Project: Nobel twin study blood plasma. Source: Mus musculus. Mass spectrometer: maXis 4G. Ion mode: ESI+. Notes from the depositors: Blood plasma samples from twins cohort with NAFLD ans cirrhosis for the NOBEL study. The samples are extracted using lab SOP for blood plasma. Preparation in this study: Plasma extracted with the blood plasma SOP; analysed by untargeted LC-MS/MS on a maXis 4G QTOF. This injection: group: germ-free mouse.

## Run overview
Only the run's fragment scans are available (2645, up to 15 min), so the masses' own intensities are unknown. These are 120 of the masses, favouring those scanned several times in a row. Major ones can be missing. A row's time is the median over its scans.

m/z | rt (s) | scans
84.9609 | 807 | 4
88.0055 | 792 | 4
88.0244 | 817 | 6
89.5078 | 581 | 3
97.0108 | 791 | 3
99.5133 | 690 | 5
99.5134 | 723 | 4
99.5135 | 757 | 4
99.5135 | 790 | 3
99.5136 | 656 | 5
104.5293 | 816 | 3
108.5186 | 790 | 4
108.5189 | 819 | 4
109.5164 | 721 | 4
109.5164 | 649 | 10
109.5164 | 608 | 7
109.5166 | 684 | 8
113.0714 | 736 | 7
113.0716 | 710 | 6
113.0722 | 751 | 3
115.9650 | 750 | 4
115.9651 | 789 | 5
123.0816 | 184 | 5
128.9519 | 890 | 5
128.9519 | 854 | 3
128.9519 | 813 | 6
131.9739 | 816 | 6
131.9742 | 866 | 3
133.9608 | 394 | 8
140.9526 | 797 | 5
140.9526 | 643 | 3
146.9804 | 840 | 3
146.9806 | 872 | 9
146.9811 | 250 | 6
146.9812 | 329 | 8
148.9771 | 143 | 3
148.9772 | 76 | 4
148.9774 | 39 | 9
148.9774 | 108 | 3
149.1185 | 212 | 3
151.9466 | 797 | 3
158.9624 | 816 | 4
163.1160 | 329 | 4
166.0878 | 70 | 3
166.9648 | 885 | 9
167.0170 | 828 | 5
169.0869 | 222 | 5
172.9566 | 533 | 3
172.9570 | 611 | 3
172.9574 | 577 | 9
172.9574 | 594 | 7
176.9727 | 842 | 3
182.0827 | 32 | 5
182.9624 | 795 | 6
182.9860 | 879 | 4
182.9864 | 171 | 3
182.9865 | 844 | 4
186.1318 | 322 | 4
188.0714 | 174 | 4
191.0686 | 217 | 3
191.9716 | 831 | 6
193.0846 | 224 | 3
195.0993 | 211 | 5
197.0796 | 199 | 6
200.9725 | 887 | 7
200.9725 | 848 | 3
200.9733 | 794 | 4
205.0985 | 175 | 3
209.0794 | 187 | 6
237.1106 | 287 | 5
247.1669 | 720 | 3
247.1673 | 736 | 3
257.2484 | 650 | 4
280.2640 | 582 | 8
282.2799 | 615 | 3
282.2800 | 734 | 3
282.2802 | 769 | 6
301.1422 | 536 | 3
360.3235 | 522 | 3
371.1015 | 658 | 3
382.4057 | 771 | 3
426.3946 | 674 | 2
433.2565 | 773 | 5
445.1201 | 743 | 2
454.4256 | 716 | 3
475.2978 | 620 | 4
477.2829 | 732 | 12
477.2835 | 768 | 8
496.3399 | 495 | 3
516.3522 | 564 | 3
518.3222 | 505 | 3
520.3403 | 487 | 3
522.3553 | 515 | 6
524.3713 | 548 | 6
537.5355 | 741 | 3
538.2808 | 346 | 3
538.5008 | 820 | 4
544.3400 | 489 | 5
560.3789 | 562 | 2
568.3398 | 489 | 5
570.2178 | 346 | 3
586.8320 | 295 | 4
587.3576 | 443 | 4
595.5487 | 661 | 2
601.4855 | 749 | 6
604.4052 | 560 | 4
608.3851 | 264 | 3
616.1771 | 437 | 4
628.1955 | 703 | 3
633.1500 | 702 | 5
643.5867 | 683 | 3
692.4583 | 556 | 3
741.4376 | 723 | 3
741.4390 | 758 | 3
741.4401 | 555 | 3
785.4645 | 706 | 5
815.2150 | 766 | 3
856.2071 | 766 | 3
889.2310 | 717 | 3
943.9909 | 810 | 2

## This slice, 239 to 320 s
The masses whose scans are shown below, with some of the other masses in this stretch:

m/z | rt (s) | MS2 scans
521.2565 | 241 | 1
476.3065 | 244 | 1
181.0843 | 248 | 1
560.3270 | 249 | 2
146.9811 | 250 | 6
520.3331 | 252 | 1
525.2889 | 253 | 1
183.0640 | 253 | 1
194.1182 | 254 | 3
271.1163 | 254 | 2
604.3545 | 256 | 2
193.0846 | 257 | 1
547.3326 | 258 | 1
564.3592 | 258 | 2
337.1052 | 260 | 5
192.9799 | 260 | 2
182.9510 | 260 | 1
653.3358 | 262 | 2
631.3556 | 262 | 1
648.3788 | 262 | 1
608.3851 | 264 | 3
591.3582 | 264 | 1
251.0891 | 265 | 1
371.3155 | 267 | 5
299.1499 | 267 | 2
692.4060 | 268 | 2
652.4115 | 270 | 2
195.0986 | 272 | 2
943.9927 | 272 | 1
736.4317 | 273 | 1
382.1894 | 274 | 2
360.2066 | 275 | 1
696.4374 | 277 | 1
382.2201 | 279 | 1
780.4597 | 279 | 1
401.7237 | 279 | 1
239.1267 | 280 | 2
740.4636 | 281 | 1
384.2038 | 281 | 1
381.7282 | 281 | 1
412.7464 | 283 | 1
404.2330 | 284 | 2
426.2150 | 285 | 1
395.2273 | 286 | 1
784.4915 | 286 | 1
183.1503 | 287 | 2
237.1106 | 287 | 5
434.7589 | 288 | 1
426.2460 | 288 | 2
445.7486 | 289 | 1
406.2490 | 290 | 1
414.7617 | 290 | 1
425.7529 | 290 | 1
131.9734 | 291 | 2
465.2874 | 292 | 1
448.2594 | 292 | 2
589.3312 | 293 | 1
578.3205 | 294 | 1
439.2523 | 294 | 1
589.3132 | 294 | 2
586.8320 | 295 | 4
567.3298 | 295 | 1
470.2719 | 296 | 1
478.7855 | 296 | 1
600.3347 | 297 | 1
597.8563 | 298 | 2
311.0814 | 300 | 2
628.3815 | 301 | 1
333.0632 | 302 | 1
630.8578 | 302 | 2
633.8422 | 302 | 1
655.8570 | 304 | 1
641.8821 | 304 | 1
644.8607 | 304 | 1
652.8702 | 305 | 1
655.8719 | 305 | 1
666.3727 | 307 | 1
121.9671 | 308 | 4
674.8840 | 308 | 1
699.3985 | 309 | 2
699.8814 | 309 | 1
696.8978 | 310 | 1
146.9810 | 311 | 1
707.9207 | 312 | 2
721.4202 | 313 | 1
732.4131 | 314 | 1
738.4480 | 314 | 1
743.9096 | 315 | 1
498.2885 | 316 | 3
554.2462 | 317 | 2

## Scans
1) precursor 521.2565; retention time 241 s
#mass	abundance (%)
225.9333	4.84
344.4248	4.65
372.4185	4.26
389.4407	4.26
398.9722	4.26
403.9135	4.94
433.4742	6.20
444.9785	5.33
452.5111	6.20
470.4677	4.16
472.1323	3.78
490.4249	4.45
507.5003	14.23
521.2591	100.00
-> Best ion formula, uncertain: C22H42NaO12+. Another ion of the same compound would help confirm this.

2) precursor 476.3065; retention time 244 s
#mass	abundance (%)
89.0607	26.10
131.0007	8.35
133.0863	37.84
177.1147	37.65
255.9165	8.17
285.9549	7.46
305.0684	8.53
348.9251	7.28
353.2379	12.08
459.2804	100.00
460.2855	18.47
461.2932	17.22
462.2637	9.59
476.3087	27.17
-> Best ion formula, uncertain: C20H46NO11+.

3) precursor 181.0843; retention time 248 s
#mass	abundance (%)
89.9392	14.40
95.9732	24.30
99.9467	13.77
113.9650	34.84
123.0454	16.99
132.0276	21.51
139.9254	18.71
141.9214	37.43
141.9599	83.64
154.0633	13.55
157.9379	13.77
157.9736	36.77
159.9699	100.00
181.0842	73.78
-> Reads as inorganic or metal-containing ion. A better scan would help confirm this.

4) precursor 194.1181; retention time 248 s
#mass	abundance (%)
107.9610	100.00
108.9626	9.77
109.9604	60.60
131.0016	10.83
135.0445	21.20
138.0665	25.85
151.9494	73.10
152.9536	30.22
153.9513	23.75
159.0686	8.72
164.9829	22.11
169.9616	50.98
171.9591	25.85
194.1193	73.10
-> Reads as inorganic or metal-containing ion.

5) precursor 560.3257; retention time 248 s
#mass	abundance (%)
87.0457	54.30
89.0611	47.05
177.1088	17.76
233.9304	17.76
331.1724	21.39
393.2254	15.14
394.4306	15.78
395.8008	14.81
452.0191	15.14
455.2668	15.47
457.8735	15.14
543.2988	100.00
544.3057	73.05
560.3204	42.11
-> The ion is C24H50NO13+. A better scan would help confirm this. Much of the strong signal is not assigned to this ion.

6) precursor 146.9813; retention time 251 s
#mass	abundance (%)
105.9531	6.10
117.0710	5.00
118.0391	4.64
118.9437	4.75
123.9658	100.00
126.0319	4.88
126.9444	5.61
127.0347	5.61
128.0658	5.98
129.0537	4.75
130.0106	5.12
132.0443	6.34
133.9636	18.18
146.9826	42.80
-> Reads as inorganic or metal-containing ion. A better scan would help confirm this.

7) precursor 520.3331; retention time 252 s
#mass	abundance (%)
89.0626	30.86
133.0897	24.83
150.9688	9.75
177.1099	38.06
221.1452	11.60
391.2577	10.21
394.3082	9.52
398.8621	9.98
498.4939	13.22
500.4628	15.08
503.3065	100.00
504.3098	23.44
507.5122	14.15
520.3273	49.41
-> Best ion formula, uncertain: C22H50NO12+. A better scan would help confirm this.

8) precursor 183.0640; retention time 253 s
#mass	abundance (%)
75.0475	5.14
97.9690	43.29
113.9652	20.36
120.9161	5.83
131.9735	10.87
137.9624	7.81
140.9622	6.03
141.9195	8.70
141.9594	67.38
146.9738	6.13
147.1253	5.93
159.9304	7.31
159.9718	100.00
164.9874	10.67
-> Reads as inorganic or metal-containing ion.

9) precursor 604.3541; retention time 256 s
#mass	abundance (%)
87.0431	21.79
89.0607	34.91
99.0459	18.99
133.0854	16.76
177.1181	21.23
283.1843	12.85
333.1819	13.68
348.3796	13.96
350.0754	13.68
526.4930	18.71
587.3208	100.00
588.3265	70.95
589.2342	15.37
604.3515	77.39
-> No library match. No confident formula.

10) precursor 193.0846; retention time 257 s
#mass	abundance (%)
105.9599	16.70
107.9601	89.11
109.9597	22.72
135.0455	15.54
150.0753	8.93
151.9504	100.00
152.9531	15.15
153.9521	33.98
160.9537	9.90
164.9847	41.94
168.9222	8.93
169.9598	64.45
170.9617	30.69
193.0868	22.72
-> Reads as inorganic or metal-containing ion. A better scan would help confirm this.

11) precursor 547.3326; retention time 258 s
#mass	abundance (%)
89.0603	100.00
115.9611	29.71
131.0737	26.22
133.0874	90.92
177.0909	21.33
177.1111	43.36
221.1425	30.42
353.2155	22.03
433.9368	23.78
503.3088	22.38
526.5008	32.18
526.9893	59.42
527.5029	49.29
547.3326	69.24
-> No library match. No confident formula.

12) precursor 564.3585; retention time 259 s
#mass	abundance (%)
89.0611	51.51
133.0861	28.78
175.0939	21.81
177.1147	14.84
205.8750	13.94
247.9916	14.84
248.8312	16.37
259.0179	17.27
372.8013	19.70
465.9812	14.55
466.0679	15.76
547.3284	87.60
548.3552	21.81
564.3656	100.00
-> Best ion formula, uncertain: C24H54NO13+.

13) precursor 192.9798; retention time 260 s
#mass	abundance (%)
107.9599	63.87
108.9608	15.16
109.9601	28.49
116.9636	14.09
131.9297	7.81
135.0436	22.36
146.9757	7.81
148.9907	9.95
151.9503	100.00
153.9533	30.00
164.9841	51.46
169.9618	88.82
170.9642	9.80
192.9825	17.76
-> Reads as inorganic or metal-containing ion.

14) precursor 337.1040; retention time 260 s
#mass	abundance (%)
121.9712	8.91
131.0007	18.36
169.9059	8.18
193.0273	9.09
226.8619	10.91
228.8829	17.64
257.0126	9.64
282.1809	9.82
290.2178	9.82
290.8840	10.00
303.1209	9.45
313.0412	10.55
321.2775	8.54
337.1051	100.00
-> Best ion formula, uncertain: C15H17N2O7+. Possibly formed in the source.

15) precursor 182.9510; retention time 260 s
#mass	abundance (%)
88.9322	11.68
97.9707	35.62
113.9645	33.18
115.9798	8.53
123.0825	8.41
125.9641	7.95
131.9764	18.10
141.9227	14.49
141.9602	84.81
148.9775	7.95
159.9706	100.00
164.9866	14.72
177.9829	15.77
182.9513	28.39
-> Reads as inorganic or metal-containing ion.

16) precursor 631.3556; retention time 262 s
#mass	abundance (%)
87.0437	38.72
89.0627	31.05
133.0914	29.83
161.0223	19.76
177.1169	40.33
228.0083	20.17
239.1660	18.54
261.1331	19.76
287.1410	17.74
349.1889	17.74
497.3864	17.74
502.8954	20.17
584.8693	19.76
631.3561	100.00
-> Best ion formula, uncertain: C28H55O15+. A better scan would help confirm this. Much of the strong signal is not assigned to this ion.

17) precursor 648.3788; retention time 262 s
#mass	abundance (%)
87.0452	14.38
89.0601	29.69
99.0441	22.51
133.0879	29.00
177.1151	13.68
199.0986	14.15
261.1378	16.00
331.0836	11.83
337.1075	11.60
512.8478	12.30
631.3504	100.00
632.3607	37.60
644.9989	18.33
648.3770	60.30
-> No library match. No confident formula.

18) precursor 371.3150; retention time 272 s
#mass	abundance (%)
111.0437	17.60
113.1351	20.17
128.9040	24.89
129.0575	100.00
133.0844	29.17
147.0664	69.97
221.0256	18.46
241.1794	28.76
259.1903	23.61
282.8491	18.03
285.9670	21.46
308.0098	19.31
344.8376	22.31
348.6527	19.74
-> Best ion formula, uncertain: C22H43O4+. Much of the strong signal is not assigned to this ion.

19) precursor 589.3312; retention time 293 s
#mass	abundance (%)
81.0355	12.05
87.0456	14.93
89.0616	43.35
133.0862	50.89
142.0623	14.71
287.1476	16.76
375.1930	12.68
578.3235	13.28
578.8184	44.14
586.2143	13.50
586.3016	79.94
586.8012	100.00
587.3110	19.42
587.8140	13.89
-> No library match. No confident formula.

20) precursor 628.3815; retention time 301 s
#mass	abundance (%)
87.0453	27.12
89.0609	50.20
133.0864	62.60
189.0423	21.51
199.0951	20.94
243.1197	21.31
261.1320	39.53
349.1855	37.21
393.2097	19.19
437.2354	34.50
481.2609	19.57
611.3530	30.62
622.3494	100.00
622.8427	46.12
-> Best ion formula, uncertain: C34H55NNaO8+. Another ion of the same compound would help confirm this.
Assigned peaks: 87.0453: C4H7O2+ | 189.0423: C8H8NNaO3+• | 199.0951: C8H16NaO4+ | 243.1197: C19H15+ | 261.1320: C10H22NaO6+ | 349.1855: C14H30NaO8+ | 437.2354: C25H34NaO5+ | 481.2609: C27H38NaO6+

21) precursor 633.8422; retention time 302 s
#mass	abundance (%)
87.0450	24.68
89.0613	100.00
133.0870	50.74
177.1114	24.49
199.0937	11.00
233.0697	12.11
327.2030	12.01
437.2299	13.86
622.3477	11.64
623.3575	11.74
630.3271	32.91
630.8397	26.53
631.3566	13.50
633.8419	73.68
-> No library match. No confident formula.

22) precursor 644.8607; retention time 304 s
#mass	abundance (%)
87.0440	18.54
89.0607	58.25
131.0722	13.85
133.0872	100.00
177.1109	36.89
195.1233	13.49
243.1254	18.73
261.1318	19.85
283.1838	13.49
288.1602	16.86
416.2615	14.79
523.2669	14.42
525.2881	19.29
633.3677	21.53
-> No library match. No confident formula.

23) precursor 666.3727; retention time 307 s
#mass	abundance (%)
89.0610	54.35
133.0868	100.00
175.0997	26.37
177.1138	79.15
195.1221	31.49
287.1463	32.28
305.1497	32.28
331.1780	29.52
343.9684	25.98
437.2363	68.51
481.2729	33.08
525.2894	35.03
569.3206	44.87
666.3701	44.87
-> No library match. No confident formula.

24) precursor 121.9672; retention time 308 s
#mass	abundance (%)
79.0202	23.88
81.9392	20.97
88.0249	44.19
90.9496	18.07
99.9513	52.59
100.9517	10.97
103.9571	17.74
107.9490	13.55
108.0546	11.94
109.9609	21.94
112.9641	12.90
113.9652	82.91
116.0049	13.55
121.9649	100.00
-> Reads as inorganic or metal-containing ion.

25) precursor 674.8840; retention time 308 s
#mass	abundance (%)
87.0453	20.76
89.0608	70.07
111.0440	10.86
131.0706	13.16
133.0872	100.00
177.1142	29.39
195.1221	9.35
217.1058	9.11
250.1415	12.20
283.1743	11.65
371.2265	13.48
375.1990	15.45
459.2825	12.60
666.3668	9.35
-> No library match. No confident formula.

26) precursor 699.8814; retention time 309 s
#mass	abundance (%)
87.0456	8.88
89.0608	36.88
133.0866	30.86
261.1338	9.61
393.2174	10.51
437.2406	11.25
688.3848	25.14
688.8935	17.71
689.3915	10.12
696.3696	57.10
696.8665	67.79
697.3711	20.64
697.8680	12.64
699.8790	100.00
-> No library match. No confident formula.

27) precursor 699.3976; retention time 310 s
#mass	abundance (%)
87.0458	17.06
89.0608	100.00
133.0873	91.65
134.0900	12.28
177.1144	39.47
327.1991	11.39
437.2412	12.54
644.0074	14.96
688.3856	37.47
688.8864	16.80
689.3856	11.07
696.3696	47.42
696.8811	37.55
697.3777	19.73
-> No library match. No confident formula.

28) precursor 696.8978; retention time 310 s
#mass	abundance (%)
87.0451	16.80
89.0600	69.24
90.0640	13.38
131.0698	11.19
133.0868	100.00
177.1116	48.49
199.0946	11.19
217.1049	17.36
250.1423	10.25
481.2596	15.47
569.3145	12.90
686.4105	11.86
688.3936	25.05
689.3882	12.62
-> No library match. No confident formula.

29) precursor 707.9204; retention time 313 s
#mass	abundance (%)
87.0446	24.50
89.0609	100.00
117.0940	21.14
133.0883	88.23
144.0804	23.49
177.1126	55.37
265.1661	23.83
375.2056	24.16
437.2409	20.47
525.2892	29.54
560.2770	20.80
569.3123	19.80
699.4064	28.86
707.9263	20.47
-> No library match. No confident formula.

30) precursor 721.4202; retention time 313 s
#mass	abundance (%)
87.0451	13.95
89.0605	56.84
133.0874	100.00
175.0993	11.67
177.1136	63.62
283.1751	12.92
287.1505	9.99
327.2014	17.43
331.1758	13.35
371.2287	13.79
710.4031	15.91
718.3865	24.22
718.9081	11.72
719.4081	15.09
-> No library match. No confident formula.

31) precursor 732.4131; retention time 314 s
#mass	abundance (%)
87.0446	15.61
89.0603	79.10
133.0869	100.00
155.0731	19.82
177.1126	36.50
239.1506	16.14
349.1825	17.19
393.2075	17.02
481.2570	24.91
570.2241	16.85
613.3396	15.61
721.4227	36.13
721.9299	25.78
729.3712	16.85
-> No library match. No confident formula.

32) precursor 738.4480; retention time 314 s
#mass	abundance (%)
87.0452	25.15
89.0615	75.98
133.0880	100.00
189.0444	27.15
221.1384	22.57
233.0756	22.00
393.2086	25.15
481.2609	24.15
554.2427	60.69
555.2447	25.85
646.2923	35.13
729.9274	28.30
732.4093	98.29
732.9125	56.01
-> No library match. No confident formula.

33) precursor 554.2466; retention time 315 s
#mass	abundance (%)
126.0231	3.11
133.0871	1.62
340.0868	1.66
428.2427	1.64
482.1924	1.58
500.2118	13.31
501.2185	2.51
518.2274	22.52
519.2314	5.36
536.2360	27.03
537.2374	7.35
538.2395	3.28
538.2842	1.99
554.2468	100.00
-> Level 4: C27H34FN7O3P+.

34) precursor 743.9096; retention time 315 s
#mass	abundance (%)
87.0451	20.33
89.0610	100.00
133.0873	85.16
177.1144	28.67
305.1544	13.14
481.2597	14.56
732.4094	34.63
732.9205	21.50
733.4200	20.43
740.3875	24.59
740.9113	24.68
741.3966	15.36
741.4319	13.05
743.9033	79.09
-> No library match. No confident formula.

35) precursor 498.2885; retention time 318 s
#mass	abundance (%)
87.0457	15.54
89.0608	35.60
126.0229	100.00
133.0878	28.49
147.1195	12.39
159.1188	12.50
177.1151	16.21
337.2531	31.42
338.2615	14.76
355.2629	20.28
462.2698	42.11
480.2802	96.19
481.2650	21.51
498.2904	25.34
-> The ion is C26H44NO6S+. Class: Steroids and steroid derivatives.
Assigned peaks: 87.0457: C4H7O2+ | 126.0229: C2H8NO3S+ | 159.1188: C12H15+ | 338.2615: C24H34O+• | 462.2698: C26H40NO4S+ | 480.2802: C26H42NO5S+ | 481.2650: C26H41O6S+ | 498.2904: C26H44NO6S+ precursor

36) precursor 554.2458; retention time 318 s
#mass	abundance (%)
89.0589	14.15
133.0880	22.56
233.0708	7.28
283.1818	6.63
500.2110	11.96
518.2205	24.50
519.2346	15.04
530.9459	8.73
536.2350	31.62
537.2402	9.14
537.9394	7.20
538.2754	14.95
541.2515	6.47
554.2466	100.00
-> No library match. No confident formula.

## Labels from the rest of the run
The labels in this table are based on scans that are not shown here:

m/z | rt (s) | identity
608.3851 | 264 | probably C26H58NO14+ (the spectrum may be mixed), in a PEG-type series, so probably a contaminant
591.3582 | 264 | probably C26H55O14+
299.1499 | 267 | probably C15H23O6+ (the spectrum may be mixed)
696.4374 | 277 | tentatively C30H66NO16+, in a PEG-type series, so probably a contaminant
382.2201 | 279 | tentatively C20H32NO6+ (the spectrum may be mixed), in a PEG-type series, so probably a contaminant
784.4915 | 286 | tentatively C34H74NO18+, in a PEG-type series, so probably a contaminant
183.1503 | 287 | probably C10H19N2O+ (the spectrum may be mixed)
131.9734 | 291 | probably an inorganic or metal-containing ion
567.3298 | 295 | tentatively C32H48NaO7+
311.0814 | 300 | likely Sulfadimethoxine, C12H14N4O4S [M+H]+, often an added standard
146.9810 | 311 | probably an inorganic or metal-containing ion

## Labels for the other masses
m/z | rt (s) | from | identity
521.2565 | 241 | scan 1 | tentatively C22H42NaO12+
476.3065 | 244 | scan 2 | tentatively C20H46NO11+, in a PEG-type series, so probably a contaminant
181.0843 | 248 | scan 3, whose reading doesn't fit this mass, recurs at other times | not assigned (perhaps background, or a peak's tail)
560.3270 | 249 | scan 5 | probably C24H50NO13+ (the spectrum may be mixed), in a PEG-type series, so probably a contaminant
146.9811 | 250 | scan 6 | probably an inorganic or metal-containing ion
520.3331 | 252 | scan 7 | tentatively C22H50NO12+, in a PEG-type series, so probably a contaminant
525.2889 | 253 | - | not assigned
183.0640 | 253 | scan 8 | probably an inorganic or metal-containing ion
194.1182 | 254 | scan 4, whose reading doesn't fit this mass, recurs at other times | not assigned (perhaps background, or a peak's tail)
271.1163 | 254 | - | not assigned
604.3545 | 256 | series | likely an ethoxylated polymer, in a series 44.026 Da apart in neutral mass
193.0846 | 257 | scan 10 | probably an inorganic or metal-containing ion
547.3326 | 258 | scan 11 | not assigned
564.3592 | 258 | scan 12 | tentatively C24H54NO13+, in a PEG-type series, so probably a contaminant
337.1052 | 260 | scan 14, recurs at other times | tentatively C15H17N2O7+ (perhaps background, or a peak's tail)
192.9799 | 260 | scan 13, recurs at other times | probably an inorganic or metal-containing ion (perhaps background, or a peak's tail)
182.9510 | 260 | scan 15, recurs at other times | probably an inorganic or metal-containing ion (perhaps background, or a peak's tail)
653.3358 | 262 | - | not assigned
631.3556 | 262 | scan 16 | tentatively C28H55O15+ (the spectrum may be mixed)
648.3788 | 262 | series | likely an ethoxylated polymer, in a series 44.026 Da apart in neutral mass
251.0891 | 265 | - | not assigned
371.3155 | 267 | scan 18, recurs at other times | tentatively C22H43O4+ (the spectrum may be mixed) (perhaps background, or a peak's tail)
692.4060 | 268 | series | likely an ethoxylated polymer, in a series 44.026 Da apart in neutral mass
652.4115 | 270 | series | likely an ethoxylated polymer, in a series 44.026 Da apart in neutral mass
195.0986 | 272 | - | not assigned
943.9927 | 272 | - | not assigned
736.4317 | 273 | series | likely an ethoxylated polymer, in a series 44.026 Da apart in neutral mass
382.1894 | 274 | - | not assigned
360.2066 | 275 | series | likely an ethoxylated polymer, in a series 44.026 Da apart in neutral mass
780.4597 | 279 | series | likely an ethoxylated polymer, in a series 44.026 Da apart in neutral mass
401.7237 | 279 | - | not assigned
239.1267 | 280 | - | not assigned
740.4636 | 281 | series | likely an ethoxylated polymer, in a series 44.026 Da apart in neutral mass
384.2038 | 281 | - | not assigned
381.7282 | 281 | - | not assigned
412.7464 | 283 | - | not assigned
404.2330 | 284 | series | likely an ethoxylated polymer, in a series 44.026 Da apart in neutral mass
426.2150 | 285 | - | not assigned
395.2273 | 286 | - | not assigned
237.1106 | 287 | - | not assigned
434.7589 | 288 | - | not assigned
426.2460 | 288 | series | likely an ethoxylated polymer, in a series 44.026 Da apart in neutral mass
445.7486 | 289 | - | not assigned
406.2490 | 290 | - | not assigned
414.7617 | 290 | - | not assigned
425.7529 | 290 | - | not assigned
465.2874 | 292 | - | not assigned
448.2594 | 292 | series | likely an ethoxylated polymer, in a series 44.026 Da apart in neutral mass
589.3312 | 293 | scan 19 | not assigned
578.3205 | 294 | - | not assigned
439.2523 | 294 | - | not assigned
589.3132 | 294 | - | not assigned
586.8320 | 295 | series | likely an ethoxylated polymer, in a series 44.026 Da apart in neutral mass
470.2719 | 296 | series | likely an ethoxylated polymer, in a series 44.026 Da apart in neutral mass
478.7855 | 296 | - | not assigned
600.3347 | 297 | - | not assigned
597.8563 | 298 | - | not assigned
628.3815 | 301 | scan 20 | tentatively C34H55NNaO8+
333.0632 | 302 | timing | probably [M+Na]+ of the molecule that gives 311.0814 (likely Sulfadimethoxine), often an added standard
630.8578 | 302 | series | likely an ethoxylated polymer, in a series 44.026 Da apart in neutral mass
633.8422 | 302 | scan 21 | not assigned
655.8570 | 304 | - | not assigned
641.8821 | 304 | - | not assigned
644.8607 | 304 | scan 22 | not assigned
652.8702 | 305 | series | likely an ethoxylated polymer, in a series 44.026 Da apart in neutral mass
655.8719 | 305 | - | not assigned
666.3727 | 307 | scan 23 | not assigned
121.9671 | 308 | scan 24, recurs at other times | probably an inorganic or metal-containing ion (perhaps background, or a peak's tail)
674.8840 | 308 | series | likely an ethoxylated polymer, in a series 44.026 Da apart in neutral mass
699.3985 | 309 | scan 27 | not assigned
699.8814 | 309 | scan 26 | not assigned
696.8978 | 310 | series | likely an ethoxylated polymer, in a series 44.026 Da apart in neutral mass
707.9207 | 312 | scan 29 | not assigned
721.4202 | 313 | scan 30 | not assigned
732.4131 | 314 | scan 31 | not assigned
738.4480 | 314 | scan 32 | not assigned
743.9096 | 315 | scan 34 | not assigned
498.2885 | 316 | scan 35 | C26H44NO6S+
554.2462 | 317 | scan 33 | C27H34FN7O3P+

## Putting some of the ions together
- At 300 s, 2 masses probably come from one molecule, likely Sulfadimethoxine (C12H14N4O4S), often an added standard: 311.0814 [M+H]+ and 333.0632 [M+Na]+.